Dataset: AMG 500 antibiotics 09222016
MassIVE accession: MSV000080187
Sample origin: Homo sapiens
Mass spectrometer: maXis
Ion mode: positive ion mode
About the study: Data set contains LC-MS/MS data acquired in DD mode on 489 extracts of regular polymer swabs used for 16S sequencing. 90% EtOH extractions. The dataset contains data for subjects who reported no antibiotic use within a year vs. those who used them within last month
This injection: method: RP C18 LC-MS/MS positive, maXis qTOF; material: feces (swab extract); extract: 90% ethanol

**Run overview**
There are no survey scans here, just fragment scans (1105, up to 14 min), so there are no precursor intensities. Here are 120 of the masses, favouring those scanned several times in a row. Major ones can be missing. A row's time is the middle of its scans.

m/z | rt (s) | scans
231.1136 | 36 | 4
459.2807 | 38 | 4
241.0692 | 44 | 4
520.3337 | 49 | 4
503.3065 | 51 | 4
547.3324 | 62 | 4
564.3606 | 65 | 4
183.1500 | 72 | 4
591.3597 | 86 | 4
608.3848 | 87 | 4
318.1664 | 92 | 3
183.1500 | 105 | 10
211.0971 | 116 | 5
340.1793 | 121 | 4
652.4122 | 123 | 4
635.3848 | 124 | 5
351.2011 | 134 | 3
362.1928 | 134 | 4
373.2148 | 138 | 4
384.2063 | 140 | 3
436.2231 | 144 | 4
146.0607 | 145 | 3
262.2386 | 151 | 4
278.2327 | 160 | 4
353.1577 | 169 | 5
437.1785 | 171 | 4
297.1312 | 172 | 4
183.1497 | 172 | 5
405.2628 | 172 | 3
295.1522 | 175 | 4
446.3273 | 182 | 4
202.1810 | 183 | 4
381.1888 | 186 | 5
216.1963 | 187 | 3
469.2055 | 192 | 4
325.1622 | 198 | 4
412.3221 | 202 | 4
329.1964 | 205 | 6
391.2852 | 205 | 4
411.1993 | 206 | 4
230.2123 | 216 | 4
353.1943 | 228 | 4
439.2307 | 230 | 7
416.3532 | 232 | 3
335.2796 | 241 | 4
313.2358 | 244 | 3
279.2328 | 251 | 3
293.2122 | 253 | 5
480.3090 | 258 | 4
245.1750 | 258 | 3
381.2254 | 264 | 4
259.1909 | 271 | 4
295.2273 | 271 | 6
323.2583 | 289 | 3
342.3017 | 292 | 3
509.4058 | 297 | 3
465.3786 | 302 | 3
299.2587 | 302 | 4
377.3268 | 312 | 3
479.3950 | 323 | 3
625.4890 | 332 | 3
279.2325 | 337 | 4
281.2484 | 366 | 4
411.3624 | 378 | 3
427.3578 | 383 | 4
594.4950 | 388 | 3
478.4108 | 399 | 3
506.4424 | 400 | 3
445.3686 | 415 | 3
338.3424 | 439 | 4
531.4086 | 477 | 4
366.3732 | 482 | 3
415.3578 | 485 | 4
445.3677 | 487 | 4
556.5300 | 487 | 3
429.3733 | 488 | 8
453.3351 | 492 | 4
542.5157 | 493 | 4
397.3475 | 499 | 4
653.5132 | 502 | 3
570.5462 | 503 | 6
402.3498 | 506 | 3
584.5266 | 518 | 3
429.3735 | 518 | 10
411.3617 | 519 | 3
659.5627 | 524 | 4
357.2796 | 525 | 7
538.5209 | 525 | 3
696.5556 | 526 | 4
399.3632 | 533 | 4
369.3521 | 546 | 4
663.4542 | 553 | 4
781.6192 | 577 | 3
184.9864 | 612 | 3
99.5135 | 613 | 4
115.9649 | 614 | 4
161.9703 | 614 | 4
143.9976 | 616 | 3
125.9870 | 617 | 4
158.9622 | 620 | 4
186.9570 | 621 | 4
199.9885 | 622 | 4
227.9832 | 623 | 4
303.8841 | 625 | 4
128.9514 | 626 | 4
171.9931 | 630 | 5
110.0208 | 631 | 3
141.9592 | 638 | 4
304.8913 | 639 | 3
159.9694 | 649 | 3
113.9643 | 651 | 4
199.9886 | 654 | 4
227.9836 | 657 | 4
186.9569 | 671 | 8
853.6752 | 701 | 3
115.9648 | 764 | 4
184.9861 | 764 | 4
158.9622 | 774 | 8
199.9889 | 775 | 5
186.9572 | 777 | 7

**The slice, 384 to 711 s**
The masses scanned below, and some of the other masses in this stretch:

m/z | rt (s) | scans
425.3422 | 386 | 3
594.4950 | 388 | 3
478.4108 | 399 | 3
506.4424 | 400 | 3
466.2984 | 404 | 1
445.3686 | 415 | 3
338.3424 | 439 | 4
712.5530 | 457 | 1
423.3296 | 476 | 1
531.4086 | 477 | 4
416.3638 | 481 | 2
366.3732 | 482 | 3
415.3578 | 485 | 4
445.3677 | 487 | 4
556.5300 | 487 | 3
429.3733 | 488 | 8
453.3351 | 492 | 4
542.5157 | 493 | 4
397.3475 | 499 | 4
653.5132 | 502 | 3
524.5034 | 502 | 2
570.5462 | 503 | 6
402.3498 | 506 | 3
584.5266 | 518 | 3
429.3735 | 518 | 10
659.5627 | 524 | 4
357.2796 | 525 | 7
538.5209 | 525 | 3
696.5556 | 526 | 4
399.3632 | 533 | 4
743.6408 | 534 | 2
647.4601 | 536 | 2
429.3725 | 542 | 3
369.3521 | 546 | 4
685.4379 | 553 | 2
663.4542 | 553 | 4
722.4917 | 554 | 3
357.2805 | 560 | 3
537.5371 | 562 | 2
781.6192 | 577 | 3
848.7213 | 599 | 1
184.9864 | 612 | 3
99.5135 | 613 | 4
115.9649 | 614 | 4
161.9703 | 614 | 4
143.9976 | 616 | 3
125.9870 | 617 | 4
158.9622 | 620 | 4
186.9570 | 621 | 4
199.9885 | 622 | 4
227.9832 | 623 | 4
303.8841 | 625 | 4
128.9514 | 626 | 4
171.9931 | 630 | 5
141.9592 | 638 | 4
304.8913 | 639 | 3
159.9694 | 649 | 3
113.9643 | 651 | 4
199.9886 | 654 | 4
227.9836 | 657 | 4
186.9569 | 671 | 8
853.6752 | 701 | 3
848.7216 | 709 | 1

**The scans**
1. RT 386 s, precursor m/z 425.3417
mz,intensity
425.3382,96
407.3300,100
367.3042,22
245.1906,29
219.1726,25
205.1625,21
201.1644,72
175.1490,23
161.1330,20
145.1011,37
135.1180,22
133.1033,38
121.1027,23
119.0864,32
Low-mass fragments fit 161.1330 C12H17+, 135.1180 C10H15+, 119.0864 C9H11+.

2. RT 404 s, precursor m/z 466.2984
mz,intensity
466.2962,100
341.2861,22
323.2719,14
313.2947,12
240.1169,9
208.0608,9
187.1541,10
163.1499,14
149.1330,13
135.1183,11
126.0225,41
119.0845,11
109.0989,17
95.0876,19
Low-mass fragments fit 149.1330 C11H17+, 135.1183 C10H15+.

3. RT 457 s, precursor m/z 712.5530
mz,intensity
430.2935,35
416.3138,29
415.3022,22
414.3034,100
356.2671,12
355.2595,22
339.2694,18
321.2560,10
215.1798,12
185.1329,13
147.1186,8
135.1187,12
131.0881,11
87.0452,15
Assigned product ions: 414.3034 C26H40NO3+, 339.2694 C24H35O+, 215.1798 C16H23+, 185.1329 C14H17+, 147.1186 C11H15+, 87.0452 C4H7O2+. Best ion formula, uncertain: C44H74NO6+. Estimated probability 0.80.
Ranked candidates for C44H73NO6 [M+H]+: 0.22 CCCCCC=CCC=CCCCCCCCC(=O)OC1CCC2(C)C(CCC3C2CC(O)C2(C)C(C(C)CCC(=O)NCC(=O)O)CCC32)C1; 0.78 none of these

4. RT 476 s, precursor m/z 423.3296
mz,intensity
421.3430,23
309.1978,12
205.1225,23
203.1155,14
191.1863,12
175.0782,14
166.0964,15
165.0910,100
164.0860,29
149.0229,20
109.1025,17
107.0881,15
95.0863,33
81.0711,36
Low-mass fragments fit 109.1025 C8H13+, 95.0863 C7H11+.

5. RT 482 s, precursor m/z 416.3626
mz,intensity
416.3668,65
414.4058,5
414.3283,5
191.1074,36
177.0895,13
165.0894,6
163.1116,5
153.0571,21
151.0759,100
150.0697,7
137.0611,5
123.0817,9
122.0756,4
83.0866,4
Low-mass fragments fit 137.0611 C8H9O2+, 123.0817 C8H11O+.

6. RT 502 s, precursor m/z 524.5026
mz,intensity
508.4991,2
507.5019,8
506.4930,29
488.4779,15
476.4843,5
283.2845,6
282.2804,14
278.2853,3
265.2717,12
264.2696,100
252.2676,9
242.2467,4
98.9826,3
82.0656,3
Fragments: 476.4843 C32H62NO+, 282.2804 C18H36NO+, 264.2696 C18H34N+. Fragments are those of a ceramide. Mass fits Cer 18:1;O2/15:0, C33H65NO3, as [M+H]+.

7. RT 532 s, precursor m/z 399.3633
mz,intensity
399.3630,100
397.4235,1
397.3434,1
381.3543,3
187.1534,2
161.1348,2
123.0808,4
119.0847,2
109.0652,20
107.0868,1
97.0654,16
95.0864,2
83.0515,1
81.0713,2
Neutral losses: H2O to 381.3543. Fragments: 109.0652 C7H9O+, 97.0654 C6H9O+. Tentatively campest-4-en-3-one, CC(C)C(C)CCC(C)C1CCC2C3CCC4=CC(=O)CCC4(C)C3CCC12C (C28H46O, [M+H]+). Estimated probability 0.67. Likely class: Steroids and steroid derivatives.
Ranked candidates for C28H46O [M+H]+: 0.67 campest-4-en-3-one, CC(C)C(C)CCC(C)C1CCC2C3CCC4=CC(=O)CCC4(C)C3CCC12C; 0.03 CCC(C)CCCC(C)C1CCC2C3CCC4=CC(=O)CCC4(C)C3CCC12C; 0.30 none of these

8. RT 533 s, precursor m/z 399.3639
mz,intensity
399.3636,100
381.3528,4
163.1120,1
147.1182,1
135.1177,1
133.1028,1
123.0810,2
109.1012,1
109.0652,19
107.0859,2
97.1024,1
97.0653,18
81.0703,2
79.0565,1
Tentatively campest-4-en-3-one, CC(C)C(C)CCC(C)C1CCC2C3CCC4=CC(=O)CCC4(C)C3CCC12C (C28H46O, [M+H]+). Estimated probability 0.69. Likely class: Steroids and steroid derivatives.
Ranked candidates for C28H46O [M+H]+: 0.69 campest-4-en-3-one, CC(C)C(C)CCC(C)C1CCC2C3CCC4=CC(=O)CCC4(C)C3CCC12C; 0.03 CCC(C)CCCC(C)C1CCC2C3CCC4=CC(=O)CCC4(C)C3CCC12C; 0.28 none of these

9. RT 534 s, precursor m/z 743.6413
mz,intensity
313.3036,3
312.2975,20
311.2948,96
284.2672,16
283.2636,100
Peaks explained: 311.2948 C20H39O2+, 283.2636 C18H35O2+. Best ion formula, uncertain: C44H87O8+. Estimated probability 0.68.
Ranked candidates for C44H86O8 [M+H]+: 0.45 CCCCCCCCCCCCCCCCCC(=O)OCCOCCOCCOCCOCCOC(=O)CCCCCCCCCCCCCCC; 0.55 none of these

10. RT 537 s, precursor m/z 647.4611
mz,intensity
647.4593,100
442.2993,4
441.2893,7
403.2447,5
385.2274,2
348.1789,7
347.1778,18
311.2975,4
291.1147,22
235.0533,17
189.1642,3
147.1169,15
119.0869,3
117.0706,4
Tentatively Irgafos 168, CC(C)(C)c1ccc(OP(Oc2ccc(C(C)(C)C)cc2C(C)(C)C)Oc2ccc(C(C)(C)C)cc2C(C)(C)C)c(C(C)(C)C)c1 (C42H63O3P, [M+H]+). Estimated probability 0.66. Likely class: Benzene and substituted derivatives.
Ranked candidates for C42H63O3P [M+H]+: 0.66 Irgafos 168, CC(C)(C)c1ccc(OP(Oc2ccc(C(C)(C)C)cc2C(C)(C)C)Oc2ccc(C(C)(C)C)cc2C(C)(C)C)c(C(C)(C)C)c1; 0.03 tris[2-tert-butyl-4-(2-methylpropyl)phenyl] phosphite, CC(C)Cc1ccc(OP(Oc2ccc(CC(C)C)cc2C(C)(C)C)Oc2ccc(CC(C)C)cc2C(C)(C)C)c(C(C)(C)C)c1; 0.31 none of these

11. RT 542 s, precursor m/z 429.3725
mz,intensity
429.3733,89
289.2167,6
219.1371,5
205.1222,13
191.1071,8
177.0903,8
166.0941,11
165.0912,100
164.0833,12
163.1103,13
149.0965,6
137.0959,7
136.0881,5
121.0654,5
The ion is C29H49O2+. This scan alone may not settle the call. Estimated probability 0.97.

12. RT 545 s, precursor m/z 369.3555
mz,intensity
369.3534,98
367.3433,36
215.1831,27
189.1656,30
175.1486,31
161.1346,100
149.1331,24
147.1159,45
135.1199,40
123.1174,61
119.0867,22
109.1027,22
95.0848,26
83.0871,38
Low-mass fragments fit 149.1331 C11H17+, 123.1174 C9H15+, 119.0867 C9H11+.

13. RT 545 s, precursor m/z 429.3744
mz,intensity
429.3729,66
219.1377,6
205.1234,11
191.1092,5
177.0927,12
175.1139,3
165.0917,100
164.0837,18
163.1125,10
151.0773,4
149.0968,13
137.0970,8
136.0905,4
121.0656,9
Assigned ions: 205.1234 C13H17O2+, 177.0927 C11H13O2+, 165.0917 C10H13O2+, 149.0968 C10H13O+. Ion C29H49O2+, likely [M+H]+ of C29H48O2; structure open. Estimated probability 0.72. Likely class: Prenol lipids.

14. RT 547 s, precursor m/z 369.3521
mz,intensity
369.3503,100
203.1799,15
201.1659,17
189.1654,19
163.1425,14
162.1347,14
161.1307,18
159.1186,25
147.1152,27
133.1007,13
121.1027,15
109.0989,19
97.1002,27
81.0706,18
Low-mass fragments fit 81.0706 C6H9+.

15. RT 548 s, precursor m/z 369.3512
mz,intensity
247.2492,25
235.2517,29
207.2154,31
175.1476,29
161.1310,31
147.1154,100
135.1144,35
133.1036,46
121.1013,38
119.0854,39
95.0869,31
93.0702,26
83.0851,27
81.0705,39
Low-mass fragments fit 121.1013 C9H13+, 119.0854 C9H11+, 93.0702 C7H9+, 81.0705 C6H9+.

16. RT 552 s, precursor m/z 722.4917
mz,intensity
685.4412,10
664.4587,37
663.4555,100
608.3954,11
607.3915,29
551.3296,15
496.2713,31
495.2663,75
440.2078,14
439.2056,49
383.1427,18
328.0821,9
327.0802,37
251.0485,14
Fragments: 663.4555 C42H64O4P+, 495.2663 C30H40O4P+, 439.2056 C26H32O4P+, 327.0802 C18H16O4P+. Best ion formula, uncertain: C44H69NO5P+. Estimated probability 0.58.

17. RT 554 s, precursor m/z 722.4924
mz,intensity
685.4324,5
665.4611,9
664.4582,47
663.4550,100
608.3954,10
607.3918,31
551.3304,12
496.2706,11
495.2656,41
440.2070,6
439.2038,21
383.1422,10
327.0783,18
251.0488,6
Fragment formulas: 663.4550 C42H64O4P+, 607.3918 C38H56O4P+, 439.2038 C26H32O4P+. Best ion formula, uncertain: C44H69NO5P+. Estimated probability 0.58.

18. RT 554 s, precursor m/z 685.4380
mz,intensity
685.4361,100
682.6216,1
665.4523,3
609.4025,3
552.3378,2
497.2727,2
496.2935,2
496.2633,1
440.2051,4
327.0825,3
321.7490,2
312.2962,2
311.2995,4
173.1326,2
Best ion formula, uncertain: C42H63NaO4P+. Another ion of the same compound would help confirm this.

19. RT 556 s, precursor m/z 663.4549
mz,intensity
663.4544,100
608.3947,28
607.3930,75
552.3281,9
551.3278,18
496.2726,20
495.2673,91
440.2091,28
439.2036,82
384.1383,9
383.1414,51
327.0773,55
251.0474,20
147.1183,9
Neutral losses: C4H8 to 607.3930. Fragments: 607.3930 C38H56O4P+, 495.2673 C30H40O4P+, 439.2036 C26H32O4P+, 383.1414 C22H24O4P+, 251.0474 C12H12O4P+, 147.1183 C11H15+. [M+H]+ of C42H63O4P, probably Tris(2,4-di-tert-butylphenyl)phosphate, CC(C)(C)c1ccc(OP(=O)(Oc2ccc(C(C)(C)C)cc2C(C)(C)C)Oc2ccc(C(C)(C)C)cc2C(C)(C)C)c(C(C)(C)C)c1. Estimated probability 0.82. Likely class: Organic phosphoric acids and derivatives.
Ranked candidates for C42H63O4P [M+H]+: 0.82 Tris(2,4-di-tert-butylphenyl)phosphate, CC(C)(C)c1ccc(OP(=O)(Oc2ccc(C(C)(C)C)cc2C(C)(C)C)Oc2ccc(C(C)(C)C)cc2C(C)(C)C)c(C(C)(C)C)c1; 0.18 none of these

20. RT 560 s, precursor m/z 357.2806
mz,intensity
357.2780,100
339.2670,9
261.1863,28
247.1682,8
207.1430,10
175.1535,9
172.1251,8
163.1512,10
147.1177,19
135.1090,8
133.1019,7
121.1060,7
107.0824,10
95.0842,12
Low-mass fragments fit 147.1177 C11H15+, 133.1019 C10H13+, 107.0824 C3H11N2O2+.

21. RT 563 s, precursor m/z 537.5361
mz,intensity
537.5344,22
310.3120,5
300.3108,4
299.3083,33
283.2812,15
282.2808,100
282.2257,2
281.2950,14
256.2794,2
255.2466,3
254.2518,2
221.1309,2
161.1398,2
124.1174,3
[M+H]+ of C34H68N2O2; a weak lead is N-[2-(hexadecanoylamino)ethyl]hexadecanamide, CCCCCCCCCCCCCCCC(=O)NCCNC(=O)CCCCCCCCCCCCCCC or something close to it. Estimated probability 0.63. Likely class: Fatty Acyls. This scan alone may not settle the call.

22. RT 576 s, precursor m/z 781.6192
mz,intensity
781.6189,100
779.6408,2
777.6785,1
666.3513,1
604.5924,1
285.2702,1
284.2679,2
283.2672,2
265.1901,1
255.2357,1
Best ion formula, uncertain: C44H86NaO9+. This scan alone may not settle the call.

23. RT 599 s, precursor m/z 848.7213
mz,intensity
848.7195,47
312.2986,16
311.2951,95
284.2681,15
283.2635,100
Peaks explained: 311.2951 C20H39O2+, 283.2635 C18H35O2+. [M+NH4]+ of C48H94O10; a weak lead is CCCCCCCCCCCCCCCCCC(=O)OCCOCCOCCOCCOCCOCCOCCOC(=O)CCCCCCCCCCCCCCC or something close to it. Estimated probability 0.53. Likely class: Glycerolipids.
Ranked candidates for C48H94O10 [M+NH4]+: 0.44 CCCCCCCCCCCCCCCCCC(=O)OCCOCCOCCOCCOCCOCCOCCOC(=O)CCCCCCCCCCCCCCC; 0.56 none of these

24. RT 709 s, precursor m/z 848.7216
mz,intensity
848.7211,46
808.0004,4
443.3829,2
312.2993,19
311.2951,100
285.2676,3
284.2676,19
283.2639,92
Peaks explained: 311.2951 C20H39O2+, 283.2639 C18H35O2+. [M+NH4]+ of C48H94O10; a weak lead is CCCCCCCCCCCCCCCCCC(=O)OCCOCCOCCOCCOCCOCCOCCOC(=O)CCCCCCCCCCCCCCC or something close to it. Estimated probability 0.53. Likely class: Glycerolipids.
Ranked candidates for C48H94O10 [M+NH4]+: 0.44 CCCCCCCCCCCCCCCCCC(=O)OCCOCCOCCOCCOCCOCCOCCOC(=O)CCCCCCCCCCCCCCC; 0.56 none of these

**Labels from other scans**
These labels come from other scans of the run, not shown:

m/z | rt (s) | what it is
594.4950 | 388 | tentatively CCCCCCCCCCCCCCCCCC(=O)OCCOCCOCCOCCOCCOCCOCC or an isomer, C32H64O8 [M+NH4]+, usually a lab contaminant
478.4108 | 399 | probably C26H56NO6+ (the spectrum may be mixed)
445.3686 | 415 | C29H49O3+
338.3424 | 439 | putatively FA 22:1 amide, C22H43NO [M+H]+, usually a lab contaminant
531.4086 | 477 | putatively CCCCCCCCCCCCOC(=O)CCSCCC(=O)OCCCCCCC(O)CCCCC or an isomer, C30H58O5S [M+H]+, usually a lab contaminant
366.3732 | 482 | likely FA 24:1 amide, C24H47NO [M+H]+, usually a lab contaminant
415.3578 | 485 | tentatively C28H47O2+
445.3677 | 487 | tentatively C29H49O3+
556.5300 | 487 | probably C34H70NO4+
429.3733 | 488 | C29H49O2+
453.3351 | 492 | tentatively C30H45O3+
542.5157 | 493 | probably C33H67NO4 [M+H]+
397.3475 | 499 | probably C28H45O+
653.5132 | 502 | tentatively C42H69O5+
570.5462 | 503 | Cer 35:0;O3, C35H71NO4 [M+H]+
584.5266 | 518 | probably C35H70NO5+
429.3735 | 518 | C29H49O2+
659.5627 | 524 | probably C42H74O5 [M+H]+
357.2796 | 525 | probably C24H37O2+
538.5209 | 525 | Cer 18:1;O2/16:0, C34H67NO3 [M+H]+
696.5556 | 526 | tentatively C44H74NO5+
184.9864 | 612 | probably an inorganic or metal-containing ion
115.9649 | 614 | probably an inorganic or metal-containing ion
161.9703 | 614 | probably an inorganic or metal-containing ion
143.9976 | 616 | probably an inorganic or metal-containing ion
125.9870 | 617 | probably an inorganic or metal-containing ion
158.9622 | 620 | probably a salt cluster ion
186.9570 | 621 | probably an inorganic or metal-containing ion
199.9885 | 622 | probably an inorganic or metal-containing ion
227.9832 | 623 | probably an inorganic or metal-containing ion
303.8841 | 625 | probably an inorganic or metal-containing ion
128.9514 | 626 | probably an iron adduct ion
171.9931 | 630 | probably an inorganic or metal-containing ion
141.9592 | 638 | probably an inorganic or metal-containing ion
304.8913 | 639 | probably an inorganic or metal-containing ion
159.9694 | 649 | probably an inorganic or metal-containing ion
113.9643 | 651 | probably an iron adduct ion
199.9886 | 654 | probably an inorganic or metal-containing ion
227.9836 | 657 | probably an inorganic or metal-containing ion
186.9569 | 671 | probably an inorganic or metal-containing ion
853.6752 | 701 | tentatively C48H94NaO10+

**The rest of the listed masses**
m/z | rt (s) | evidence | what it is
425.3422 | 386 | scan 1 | unknown
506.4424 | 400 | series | likely an ethoxylated polymer, in a series with steps of C2H4O
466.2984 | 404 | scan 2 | unknown
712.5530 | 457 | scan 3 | tentatively C44H74NO6+
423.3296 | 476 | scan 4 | unknown
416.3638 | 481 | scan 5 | unknown
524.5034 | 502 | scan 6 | Cer 18:1;O2/15:0, C33H65NO3 [M+H]+
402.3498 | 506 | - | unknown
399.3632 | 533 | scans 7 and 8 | tentatively campest-4-en-3-one, C28H46O [M+H]+
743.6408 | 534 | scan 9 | tentatively C44H87O8+
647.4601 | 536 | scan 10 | tentatively Irgafos 168, C42H63O3P [M+H]+, usually a lab contaminant
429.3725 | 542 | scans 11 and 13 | probably C29H48O2 [M+H]+
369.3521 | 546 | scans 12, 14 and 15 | unknown
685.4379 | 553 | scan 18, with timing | probably [M+Na]+ of the molecule that gives 663.4542 (likely Tris(2,4-di-tert-butylphenyl)phosphate), usually a lab contaminant
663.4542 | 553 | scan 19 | likely Tris(2,4-di-tert-butylphenyl)phosphate, C42H63O4P [M+H]+, usually a lab contaminant
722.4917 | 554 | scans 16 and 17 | tentatively C44H69NO5P+
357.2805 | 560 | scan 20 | unknown
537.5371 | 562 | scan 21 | tentatively N-[2-(hexadecanoylamino)ethyl]hexadecanamide or an isomer, C34H68N2O2 [M+H]+, usually a lab contaminant
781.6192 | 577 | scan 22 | tentatively C44H86NaO9+
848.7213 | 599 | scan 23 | tentatively CCCCCCCCCCCCCCCCCC(=O)OCCOCCOCCOCCOCCOCCOCCOC(=O)CCCCCCCCCCCCCCC or an isomer, C48H94O10 [M+NH4]+, usually a lab contaminant
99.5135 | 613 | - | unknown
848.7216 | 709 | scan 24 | tentatively CCCCCCCCCCCCCCCCCC(=O)OCCOCCOCCOCCOCCOCCOCCOC(=O)CCCCCCCCCCCCCCC or an isomer, C48H94O10 [M+NH4]+, usually a lab contaminant

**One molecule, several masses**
- At 553 s, 2 masses probably come from one molecule, likely Tris(2,4-di-tert-butylphenyl)phosphate (C42H63O4P), usually a lab contaminant: 663.4542 [M+H]+ and 685.4379 [M+Na]+.